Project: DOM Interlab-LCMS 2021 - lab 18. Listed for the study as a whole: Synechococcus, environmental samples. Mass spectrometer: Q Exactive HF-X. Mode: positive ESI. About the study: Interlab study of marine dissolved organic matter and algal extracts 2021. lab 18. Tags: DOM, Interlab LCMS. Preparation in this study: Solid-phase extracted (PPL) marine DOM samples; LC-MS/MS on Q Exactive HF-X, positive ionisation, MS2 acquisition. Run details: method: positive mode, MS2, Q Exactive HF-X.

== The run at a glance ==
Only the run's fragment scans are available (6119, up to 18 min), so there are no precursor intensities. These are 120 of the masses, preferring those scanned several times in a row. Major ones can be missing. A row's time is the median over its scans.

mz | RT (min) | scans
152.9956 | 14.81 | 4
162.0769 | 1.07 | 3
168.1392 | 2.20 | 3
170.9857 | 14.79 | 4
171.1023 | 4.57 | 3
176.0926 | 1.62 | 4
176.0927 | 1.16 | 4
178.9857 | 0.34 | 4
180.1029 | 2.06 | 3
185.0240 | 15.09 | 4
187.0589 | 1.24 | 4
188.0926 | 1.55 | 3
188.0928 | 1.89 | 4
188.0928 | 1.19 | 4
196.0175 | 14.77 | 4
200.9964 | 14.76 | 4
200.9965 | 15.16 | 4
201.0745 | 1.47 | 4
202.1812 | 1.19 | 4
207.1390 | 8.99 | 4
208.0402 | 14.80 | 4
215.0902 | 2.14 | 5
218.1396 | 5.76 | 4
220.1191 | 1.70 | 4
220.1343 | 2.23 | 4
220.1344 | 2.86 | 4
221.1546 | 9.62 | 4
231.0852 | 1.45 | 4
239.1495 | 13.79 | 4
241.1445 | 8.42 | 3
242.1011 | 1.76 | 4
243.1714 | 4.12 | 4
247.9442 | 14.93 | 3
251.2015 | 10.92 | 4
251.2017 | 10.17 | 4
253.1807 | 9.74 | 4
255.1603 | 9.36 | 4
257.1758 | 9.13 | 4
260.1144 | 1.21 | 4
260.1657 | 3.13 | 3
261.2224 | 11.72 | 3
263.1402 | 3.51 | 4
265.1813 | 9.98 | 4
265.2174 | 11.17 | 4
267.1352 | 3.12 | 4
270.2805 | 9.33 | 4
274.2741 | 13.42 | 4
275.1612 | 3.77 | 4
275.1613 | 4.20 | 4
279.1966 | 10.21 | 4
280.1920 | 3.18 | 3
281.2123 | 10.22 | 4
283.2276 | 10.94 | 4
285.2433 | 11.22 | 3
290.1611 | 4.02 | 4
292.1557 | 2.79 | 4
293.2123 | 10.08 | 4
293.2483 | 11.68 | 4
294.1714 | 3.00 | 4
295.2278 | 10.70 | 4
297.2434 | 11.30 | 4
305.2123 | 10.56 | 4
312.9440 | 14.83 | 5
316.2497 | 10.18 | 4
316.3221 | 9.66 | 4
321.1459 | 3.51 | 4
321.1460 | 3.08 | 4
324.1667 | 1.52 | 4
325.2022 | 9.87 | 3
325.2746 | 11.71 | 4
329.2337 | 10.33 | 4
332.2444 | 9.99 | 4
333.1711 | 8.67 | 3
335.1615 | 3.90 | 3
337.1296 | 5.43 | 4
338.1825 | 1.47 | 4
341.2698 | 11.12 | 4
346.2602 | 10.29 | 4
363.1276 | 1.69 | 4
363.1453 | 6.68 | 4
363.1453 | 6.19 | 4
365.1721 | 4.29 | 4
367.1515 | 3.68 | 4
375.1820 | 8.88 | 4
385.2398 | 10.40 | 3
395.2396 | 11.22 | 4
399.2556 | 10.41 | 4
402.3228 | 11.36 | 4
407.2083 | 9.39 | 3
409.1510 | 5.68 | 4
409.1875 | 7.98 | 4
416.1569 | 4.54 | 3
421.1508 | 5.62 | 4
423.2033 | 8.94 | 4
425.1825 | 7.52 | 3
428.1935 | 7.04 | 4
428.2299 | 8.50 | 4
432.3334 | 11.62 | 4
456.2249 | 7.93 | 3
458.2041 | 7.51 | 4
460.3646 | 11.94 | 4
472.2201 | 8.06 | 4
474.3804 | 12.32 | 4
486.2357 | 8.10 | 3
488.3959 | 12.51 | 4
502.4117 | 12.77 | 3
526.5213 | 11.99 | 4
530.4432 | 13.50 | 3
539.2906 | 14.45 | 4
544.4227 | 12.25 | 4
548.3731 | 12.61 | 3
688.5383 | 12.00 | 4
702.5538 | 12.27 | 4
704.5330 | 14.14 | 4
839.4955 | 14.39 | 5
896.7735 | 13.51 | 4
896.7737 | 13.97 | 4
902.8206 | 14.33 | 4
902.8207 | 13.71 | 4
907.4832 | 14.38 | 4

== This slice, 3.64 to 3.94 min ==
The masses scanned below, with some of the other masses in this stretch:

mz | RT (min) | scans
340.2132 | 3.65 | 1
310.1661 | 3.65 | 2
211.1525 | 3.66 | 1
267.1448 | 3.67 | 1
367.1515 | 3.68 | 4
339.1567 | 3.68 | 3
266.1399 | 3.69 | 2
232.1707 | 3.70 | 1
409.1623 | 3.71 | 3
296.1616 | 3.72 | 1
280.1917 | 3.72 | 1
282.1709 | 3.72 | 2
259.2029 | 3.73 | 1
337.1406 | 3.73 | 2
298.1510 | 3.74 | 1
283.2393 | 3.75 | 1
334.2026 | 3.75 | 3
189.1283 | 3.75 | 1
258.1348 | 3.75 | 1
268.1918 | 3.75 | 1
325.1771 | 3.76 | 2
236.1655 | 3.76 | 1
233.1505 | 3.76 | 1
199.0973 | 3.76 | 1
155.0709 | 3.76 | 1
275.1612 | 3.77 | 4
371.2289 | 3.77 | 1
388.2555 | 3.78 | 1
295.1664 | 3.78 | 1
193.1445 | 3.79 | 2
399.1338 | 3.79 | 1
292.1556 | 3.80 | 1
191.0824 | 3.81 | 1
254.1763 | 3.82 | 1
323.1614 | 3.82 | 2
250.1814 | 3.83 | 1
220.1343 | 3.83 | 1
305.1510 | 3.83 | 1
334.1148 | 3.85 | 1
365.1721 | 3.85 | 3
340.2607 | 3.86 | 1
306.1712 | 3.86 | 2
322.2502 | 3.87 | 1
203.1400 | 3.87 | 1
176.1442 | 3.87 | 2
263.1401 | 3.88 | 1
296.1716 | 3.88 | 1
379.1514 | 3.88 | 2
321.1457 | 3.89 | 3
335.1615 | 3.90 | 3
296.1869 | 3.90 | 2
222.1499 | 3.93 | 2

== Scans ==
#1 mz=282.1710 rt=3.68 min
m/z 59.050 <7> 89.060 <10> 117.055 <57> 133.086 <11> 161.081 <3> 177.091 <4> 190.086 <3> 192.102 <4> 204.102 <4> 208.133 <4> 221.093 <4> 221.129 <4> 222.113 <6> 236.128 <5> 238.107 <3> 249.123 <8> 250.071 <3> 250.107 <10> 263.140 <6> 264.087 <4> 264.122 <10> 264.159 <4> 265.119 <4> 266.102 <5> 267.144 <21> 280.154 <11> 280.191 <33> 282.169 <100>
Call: Ion formula probably C15H24NO4+.

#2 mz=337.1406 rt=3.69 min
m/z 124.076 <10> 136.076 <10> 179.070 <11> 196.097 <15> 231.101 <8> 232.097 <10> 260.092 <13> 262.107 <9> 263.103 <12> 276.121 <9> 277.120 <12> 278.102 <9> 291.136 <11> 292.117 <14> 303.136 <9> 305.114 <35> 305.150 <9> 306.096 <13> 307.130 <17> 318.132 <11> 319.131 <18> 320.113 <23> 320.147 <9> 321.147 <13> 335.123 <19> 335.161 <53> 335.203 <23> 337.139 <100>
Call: Ion formula probably C16H21N2O6+.
Peaks:
124.076 = C7H10NO+
136.076 = C8H10NO+
179.070 = C10H11O3+
196.097 = C10H14NO3+
231.101 = C14H15O3+
232.097 = C13H14NO3+
260.092 = C14H14NO4+ (C2H7NO2 lost)
262.107 = C14H16NO4+ (C2H5NO2 lost)
263.103 = C13H15N2O4+ (C3H6O2 lost)
277.120 = C14H17N2O4+ (C2H4O2 lost)
278.102 = C14H16NO5+ (C2H5NO lost)
292.117 = C15H18NO5+ (CH3NO lost)
305.114 = C15H17N2O5+ (CH4O lost)
306.096 = C15H16NO6+ (CH5N lost)
307.130 = C15H19N2O5+ (CH2O lost)
319.131 = C16H19N2O5+ (H2O lost)
320.113 = C16H18NO6+ (NH3 lost)
337.139 = precursor

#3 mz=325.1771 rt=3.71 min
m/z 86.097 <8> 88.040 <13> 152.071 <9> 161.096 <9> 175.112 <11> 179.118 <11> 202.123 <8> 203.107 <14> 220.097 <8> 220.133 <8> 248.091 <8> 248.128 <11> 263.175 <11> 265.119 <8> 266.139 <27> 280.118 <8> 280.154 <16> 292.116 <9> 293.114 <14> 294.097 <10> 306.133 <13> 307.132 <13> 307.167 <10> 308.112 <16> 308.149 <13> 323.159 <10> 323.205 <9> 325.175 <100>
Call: C16H25N2O5+; most likely C16H21NO5 as [M+NH4]+. No structure assigned.
Peaks:
86.097 = C5H12N+
88.040 = C3H6NO2+
152.071 = C8H10NO2+
161.096 = C11H13O+
175.112 = C12H15O+
179.118 = C10H15N2O+
202.123 = C13H16NO+
203.107 = C13H15O2+
220.097 = C12H14NO3+
220.133 = C13H18NO2+
248.091 = C13H14NO4+
248.128 = C14H18NO3+ (C2H7NO2 lost)
263.175 = C15H23N2O2+ (CH2O3 lost)
265.119 = C13H17N2O4+ (C3H8O lost)
266.139 = C14H20NO4+ (C2H5NO lost)
280.118 = C14H18NO5+ (C2H7N lost)
280.154 = C15H22NO4+ (CH3NO lost)
307.167 = C16H23N2O4+ (H2O lost)
308.149 = C16H22NO5+ (NH3 lost)
325.175 = precursor

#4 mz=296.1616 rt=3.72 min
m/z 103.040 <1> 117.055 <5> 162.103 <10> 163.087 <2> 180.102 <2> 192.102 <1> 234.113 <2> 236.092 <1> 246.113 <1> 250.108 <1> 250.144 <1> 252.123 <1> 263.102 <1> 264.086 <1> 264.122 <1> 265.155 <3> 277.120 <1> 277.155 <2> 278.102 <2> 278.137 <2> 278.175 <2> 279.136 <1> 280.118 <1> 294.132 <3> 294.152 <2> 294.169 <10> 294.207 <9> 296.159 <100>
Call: Ion formula probably C14H22N3O4+. This ion alone may not settle the call.

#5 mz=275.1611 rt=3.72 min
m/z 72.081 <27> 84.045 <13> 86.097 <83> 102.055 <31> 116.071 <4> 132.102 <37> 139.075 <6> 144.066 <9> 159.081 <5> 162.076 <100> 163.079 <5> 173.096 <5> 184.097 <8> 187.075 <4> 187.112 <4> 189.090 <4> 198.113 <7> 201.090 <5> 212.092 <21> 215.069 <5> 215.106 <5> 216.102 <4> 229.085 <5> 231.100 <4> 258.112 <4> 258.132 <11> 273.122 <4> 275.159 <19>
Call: C12H23N2O5+; most likely C12H22N2O5 as [M+H]+. No structure assigned.
Peaks:
72.081 = C4H10N+
84.045 = C4H6NO+
86.097 = C5H12N+
102.055 = C4H8NO2+
116.071 = C5H10NO2+
132.102 = C6H14NO2+
139.075 = C8H11O2+
144.066 = C6H10NO3+
159.081 = C11H11O+
162.076 = C6H12NO4+
184.097 = C9H14NO3+ (C3H9NO2 lost)
198.113 = C10H16NO3+ (C2H7NO2 lost)
212.092 = C10H14NO4+
275.159 = precursor

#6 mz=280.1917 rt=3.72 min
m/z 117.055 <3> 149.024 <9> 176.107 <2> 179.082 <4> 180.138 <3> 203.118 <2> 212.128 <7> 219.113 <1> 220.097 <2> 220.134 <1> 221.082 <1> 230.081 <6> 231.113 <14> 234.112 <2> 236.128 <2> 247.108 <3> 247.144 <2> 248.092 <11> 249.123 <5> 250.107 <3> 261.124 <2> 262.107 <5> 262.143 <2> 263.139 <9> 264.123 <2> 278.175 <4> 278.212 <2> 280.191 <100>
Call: Ion formula probably C16H26NO3+. The call may need more than this one scan.

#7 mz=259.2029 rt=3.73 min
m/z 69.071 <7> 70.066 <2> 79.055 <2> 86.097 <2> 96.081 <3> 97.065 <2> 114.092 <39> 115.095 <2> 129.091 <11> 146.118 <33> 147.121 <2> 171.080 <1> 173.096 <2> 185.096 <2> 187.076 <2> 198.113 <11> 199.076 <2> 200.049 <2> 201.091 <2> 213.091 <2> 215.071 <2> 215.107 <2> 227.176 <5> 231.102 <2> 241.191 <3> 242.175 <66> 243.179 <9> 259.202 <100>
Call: C13H27N2O3+; most likely C13H26N2O3 as [M+H]+. No structure assigned.
Structure candidates for C13H26N2O3 [M+H]+, most likely first:
methyl 6-(6-aminohexanoylamino)hexanoate, COC(=O)CCCCCNC(=O)CCCCCN (in silico), p=21%
not listed, p=79%
Peaks:
69.071 = C5H9+
96.081 = C6H10N+
114.092 = C6H12NO+
129.091 = C7H13O2+
146.118 = C7H16NO2+
227.176 = C12H23N2O2+ (CH4O lost)
241.191 = C13H25N2O2+ (H2O lost)
242.175 = C13H24NO3+ (NH3 lost)
259.202 = precursor

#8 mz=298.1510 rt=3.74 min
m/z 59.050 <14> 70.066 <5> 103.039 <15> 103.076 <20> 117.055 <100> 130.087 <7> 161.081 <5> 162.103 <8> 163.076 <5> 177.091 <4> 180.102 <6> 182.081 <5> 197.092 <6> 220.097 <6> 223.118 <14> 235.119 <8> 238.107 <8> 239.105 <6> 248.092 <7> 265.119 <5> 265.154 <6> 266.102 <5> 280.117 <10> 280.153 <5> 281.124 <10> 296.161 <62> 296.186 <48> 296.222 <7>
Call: Ion formula probably C11H24NO8+.
Peaks:
59.050 = C3H7O+
70.066 = C4H8N+
103.039 = C4H7O3+
103.076 = C5H11O2+
117.055 = C5H9O3+
130.087 = C6H12NO2+
161.081 = C7H13O4+
163.076 = C10H11O2+
180.102 = C10H14NO2+
182.081 = C9H12NO3+
223.118 = C9H19O6+ (C2H5NO2 lost)
235.119 = C10H19O6+ (CH5NO2 lost)
281.124 = C11H21O8+ (NH3 lost)

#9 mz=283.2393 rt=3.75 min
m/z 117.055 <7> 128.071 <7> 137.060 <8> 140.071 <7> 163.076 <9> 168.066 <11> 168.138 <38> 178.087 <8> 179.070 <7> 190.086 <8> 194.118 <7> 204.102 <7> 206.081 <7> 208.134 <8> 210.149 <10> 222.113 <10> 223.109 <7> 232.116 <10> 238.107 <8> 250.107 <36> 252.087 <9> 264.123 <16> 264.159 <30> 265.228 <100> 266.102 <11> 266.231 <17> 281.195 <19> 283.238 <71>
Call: Ion formula probably C16H31N2O2+.

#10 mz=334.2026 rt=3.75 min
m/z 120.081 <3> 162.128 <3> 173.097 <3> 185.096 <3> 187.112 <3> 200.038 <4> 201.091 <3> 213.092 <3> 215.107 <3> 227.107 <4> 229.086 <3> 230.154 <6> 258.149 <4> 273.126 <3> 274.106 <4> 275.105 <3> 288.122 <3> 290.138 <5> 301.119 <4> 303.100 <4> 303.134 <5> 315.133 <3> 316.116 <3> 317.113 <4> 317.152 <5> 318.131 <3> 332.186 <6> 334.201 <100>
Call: Ion formula probably C19H28NO4+.

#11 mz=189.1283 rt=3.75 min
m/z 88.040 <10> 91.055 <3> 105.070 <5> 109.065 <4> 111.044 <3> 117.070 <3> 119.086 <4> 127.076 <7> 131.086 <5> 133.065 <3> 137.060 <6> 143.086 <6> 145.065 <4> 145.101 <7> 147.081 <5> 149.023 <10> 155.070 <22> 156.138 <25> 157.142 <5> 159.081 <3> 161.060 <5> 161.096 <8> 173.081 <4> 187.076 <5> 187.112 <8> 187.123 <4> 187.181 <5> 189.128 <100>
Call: Ion formula probably C13H17O+.

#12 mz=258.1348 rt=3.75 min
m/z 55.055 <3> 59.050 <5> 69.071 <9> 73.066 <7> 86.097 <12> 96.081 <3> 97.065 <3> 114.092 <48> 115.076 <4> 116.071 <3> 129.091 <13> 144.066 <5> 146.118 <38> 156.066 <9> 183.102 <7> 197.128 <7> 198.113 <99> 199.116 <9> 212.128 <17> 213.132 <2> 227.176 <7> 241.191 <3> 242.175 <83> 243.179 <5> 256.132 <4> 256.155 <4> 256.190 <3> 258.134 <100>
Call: Appears at about the same time as scan 5, and together they fit one molecule, C12H22N2O5, as [M+H]+ there and [M+H-NH3]+ here. The ion is then C12H20NO5+.
Peaks:
59.050 = C3H7O+
69.071 = C5H9+
73.066 = C4H9O+
86.097 = C5H12N+
114.092 = C6H12NO+
115.076 = C6H11O2+
129.091 = C7H13O2+
144.066 = C6H10NO3+
146.118 = C7H16NO2+
156.066 = C7H10NO3+
183.102 = C10H15O3+ (C2H5NO2 lost)
198.113 = C10H16NO3+ (C2H4O2 lost)
212.128 = C11H18NO3+ (CH2O2 lost)
258.134 = precursor

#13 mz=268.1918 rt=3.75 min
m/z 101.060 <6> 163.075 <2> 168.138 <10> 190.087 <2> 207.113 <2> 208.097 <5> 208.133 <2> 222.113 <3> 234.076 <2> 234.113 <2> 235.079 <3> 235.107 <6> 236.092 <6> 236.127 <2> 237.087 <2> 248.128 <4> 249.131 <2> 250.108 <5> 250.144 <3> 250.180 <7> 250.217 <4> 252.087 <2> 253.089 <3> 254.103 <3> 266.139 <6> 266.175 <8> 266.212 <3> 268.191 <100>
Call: C15H26NO3+; most likely C15H25NO3 as [M+H]+. No structure assigned.

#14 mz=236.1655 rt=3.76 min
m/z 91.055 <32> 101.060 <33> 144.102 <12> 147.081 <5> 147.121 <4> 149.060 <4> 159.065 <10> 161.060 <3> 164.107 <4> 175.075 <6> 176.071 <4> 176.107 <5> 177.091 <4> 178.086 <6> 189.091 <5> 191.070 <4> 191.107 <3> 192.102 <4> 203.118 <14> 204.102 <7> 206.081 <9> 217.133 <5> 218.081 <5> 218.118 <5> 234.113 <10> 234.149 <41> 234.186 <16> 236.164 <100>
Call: C14H22NO2+; most likely C14H21NO2 as [M+H]+. No structure assigned.

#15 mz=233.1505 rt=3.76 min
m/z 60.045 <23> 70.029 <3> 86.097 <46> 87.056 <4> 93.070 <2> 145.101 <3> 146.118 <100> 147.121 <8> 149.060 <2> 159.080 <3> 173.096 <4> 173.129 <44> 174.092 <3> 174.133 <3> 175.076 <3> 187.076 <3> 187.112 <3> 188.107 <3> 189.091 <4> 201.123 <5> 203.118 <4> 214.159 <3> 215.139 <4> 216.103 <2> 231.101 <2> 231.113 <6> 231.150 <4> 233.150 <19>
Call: C10H21N2O4+; most likely C10H20N2O4 as [M+H]+. No structure assigned.
Structure candidates for C10H20N2O4 [M+H]+, most likely first:
CCC(C)C(NC(=O)C(N)CO)C(=O)OC (in silico), p=12%
not listed, p=88%
Peaks:
60.045 = C2H6NO+
86.097 = C5H12N+
146.118 = C7H16NO2+ (C3H5NO2 lost)
173.129 = C8H17N2O2+ (C2H4O2 lost)
201.123 = C9H17N2O3+ (CH4O lost)
233.150 = precursor

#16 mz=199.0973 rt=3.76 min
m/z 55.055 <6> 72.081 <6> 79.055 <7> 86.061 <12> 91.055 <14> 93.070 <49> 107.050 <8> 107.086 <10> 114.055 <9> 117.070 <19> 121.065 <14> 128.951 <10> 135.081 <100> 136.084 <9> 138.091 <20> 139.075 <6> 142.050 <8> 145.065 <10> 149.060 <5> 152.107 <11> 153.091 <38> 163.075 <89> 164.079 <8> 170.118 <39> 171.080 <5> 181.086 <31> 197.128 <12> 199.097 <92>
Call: C10H15O4+; most likely C10H14O4 as [M+H]+. No structure assigned.
Peaks:
55.055 = C4H7+
79.055 = C6H7+
91.055 = C7H7+
93.070 = C7H9+
107.050 = C7H7O+ (C3H8O3 lost)
107.086 = C8H11+ (C2H4O4 lost)
117.070 = C9H9+
121.065 = C8H9O+ (C2H6O3 lost)
135.081 = C9H11O+ (CH2O2 + H2O lost)
139.075 = C8H11O2+ (C2H4O2 lost)
145.065 = C10H9O+ (3 H2O lost)
149.060 = C9H9O2+
153.091 = C9H13O2+ (CH2O2 lost)
163.075 = C10H11O2+ (2 H2O lost)
181.086 = C10H13O3+ (H2O lost)
199.097 = precursor

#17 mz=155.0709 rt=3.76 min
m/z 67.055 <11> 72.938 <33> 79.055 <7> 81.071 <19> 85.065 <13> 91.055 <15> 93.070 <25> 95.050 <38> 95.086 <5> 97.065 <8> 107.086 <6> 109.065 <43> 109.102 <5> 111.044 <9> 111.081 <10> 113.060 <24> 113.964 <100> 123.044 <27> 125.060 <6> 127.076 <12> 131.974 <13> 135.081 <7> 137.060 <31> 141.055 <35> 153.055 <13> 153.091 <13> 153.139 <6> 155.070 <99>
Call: Ion formula C8H11O3+; adduct and structure open.
Peaks:
67.055 = C5H7+ (C3H4O3 lost)
79.055 = C6H7+ (C2H4O3 lost)
81.071 = C6H9+ (C2H2O3 lost)
85.065 = C5H9O+ (C3H2O2 lost)
91.055 = C7H7+ (CH2O2 + H2O lost)
93.070 = C7H9+ (CH2O3 lost)
95.050 = C6H7O+ (C2H4O2 lost)
97.065 = C6H9O+ (C2H2O2 lost)
109.065 = C7H9O+ (CH2O2 lost)
111.044 = C6H7O2+ (C2H4O lost)
111.081 = C7H11O+ (CO2 lost)
113.060 = C6H9O2+ (C2H2O lost)
123.044 = C7H7O2+ (CH4O lost)
125.060 = C7H9O2+ (CH2O lost)
127.076 = C7H11O2+ (CO lost)
137.060 = C8H9O2+ (H2O lost)
141.055 = C7H9O3+ (CH2 lost)
155.070 = precursor

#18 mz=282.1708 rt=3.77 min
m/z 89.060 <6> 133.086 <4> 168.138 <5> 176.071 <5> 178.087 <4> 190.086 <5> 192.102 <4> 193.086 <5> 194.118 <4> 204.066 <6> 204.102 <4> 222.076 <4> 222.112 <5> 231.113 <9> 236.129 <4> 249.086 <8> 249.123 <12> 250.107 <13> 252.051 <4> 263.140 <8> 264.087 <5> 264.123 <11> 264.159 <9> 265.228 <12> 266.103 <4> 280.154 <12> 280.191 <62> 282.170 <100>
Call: C15H24NO4+; most likely C15H23NO4 as [M+H]+. No structure assigned.

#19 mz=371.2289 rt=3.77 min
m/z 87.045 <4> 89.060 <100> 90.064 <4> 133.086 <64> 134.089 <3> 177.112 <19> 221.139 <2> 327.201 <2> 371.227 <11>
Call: C16H34O9, seen as [M+H]+; assigned to Octaethylene glycol, OCCOCCOCCOCCOCCOCCOCCOCCO.
Structure candidates for C16H34O9 [M+H]+, most likely first:
Octaethylene glycol, OCCOCCOCCOCCOCCOCCOCCOCCO, p=91%
not listed, p=9%
Peaks:
89.060 = C4H9O2+ (piece *CCOCCO)
133.086 = C6H13O3+ (piece *CCOCCOCCO)
177.112 = C8H17O4+ (piece *CCOCCOCCOCCO)
371.227 = precursor

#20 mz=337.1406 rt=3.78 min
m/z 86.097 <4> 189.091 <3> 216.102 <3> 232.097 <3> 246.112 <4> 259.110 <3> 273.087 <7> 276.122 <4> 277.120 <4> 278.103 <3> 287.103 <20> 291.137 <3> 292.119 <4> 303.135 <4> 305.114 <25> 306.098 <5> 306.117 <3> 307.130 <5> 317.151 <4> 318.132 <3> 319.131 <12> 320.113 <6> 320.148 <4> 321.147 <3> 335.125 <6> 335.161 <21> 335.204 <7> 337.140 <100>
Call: C16H21N2O6+; most likely C16H20N2O6 as [M+H]+. No structure assigned.
Peaks:
86.097 = C5H12N+
189.091 = C12H13O2+
216.102 = C13H14NO2+
232.097 = C13H14NO3+
246.112 = C14H16NO3+ (C2H5NO3 lost)
259.110 = C14H15N2O3+ (C2H6O3 lost)
273.087 = C14H13N2O4+
277.120 = C14H17N2O4+ (C2H4O2 lost)
278.103 = C14H16NO5+ (C2H5NO lost)
287.103 = C15H15N2O4+
292.119 = C15H18NO5+ (CH3NO lost)
305.114 = C15H17N2O5+ (CH4O lost)
306.098 = C15H16NO6+ (CH5N lost)
307.130 = C15H19N2O5+ (CH2O lost)
319.131 = C16H19N2O5+ (H2O lost)
320.113 = C16H18NO6+ (NH3 lost)
337.140 = precursor

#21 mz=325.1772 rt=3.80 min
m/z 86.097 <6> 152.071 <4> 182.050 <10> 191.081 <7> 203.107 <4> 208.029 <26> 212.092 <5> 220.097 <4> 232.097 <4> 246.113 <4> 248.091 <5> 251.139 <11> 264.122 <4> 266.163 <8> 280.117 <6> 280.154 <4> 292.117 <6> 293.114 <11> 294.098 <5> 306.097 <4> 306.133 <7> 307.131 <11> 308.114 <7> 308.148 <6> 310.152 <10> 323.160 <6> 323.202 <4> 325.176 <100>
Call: Probably not a sample metabolite as such: calcium adduct ion, CaC13H30N2O3Na+.

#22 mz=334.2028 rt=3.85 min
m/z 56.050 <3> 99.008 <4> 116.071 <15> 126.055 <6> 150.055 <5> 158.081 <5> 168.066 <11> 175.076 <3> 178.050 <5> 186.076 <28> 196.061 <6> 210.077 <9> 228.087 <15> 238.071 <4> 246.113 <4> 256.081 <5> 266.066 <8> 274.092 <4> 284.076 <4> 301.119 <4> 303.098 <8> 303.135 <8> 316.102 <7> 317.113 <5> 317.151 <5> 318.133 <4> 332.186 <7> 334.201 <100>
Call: Ion formula probably C19H28NO4+.
Peaks:
56.050 = C3H6N+
99.008 = C4H3O3+
116.071 = C5H10NO2+
126.055 = C6H8NO2+
150.055 = C8H8NO2+
158.081 = C7H12NO3+
168.066 = C8H10NO3+
175.076 = C11H11O2+
178.050 = C9H8NO3+
186.076 = C8H12NO4+
196.061 = C9H10NO4+
210.077 = C10H12NO4+
246.113 = C14H16NO3+ (C5H12O lost)
334.201 = precursor

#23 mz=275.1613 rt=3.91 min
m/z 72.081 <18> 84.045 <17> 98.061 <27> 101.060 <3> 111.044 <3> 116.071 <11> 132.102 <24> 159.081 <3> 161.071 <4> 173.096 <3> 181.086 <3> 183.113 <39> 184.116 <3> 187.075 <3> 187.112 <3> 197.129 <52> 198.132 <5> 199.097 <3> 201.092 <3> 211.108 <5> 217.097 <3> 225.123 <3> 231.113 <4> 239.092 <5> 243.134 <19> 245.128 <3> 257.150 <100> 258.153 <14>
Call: C12H23N2O5+; most likely C12H22N2O5 as [M+H]+. No structure assigned. Likely class: Carboxylic acids and derivatives.
Peaks:
72.081 = C4H10N+
84.045 = C4H6NO+
98.061 = C5H8NO+
116.071 = C5H10NO2+
132.102 = C6H14NO2+
183.113 = C9H15N2O2+ (C3H8O3 lost)
197.129 = C10H17N2O2+ (C2H6O3 lost)
211.108 = C10H15N2O3+
243.134 = C11H19N2O4+ (CH4O lost)
257.150 = C12H21N2O4+ (H2O lost)

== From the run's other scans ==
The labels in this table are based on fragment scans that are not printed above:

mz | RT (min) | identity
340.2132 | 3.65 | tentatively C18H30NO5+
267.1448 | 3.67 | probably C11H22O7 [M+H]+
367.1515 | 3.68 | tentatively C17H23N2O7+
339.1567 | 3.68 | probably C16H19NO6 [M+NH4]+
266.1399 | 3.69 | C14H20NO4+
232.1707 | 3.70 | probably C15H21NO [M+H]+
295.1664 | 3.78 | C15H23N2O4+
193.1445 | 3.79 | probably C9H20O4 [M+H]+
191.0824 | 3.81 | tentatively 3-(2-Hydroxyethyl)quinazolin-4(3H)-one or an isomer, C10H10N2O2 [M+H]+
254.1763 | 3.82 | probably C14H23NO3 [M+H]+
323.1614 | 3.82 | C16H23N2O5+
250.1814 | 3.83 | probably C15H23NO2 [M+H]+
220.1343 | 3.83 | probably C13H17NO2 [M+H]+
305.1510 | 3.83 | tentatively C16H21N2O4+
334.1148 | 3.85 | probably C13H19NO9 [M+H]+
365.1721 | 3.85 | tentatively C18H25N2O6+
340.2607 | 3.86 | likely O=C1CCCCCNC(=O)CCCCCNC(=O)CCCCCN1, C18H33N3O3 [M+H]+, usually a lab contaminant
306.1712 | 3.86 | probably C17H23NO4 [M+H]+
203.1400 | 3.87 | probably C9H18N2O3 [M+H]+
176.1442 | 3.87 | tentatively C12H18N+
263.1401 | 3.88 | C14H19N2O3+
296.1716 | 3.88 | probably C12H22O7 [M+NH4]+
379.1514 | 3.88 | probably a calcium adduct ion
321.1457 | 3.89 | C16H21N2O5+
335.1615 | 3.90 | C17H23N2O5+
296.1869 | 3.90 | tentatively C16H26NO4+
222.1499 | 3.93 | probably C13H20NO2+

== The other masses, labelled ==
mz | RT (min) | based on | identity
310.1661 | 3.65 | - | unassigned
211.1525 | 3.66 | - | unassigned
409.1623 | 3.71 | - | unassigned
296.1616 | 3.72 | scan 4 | tentatively C14H22N3O4+
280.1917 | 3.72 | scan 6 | tentatively C16H26NO3+
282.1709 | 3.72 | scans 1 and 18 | probably C15H23NO4 [M+H]+
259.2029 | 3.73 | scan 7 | probably C13H26N2O3 [M+H]+
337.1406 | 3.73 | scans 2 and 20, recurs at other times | probably C16H20N2O6 [M+H]+ (perhaps background, or a peak's tail)
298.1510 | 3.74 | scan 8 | tentatively C11H24NO8+
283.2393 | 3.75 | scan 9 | tentatively C16H31N2O2+
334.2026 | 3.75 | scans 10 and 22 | tentatively C19H28NO4+
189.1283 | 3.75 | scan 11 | tentatively C13H17O+
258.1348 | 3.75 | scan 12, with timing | probably [M+H-NH3]+ of the molecule that gives 275.1612 (C12H22N2O5)
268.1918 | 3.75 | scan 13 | probably C15H25NO3 [M+H]+
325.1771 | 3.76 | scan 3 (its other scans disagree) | probably C16H21NO5 [M+NH4]+
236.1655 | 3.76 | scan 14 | probably C14H21NO2 [M+H]+
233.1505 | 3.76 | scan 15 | probably C10H20N2O4 [M+H]+
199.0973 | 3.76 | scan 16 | probably C10H14O4 [M+H]+
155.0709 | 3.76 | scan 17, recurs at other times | C8H11O3+ (perhaps background, or a peak's tail)
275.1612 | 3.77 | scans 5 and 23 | probably C12H22N2O5 [M+H]+
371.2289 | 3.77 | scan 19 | Octaethylene glycol, C16H34O9 [M+H]+, usually a lab contaminant
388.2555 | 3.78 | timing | probably [M+NH4]+ of the molecule that gives 371.2289 (Octaethylene glycol), usually a lab contaminant
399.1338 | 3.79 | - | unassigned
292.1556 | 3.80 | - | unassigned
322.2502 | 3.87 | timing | probably [M+H-H2O]+ of the molecule that gives 340.2607 (likely O=C1CCCCCNC(=O)CCCCCNC(=O)CCCCCN1), usually a lab contaminant

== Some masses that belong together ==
- At 3.77 min, 2 masses probably come from one molecule, C12H22N2O5: 275.1612 [M+H]+ and 258.1348 [M+H-NH3]+.
- At 3.77 min, 2 masses probably come from one molecule, Octaethylene glycol (C16H34O9), usually a lab contaminant: 371.2289 [M+H]+ and 388.2555 [M+NH4]+.
- At 3.86 min, 2 masses probably come from one molecule, likely O=C1CCCCCNC(=O)CCCCCNC(=O)CCCCCN1 (C18H33N3O3), usually a lab contaminant: 340.2607 [M+H]+ and 322.2502 [M+H-H2O]+.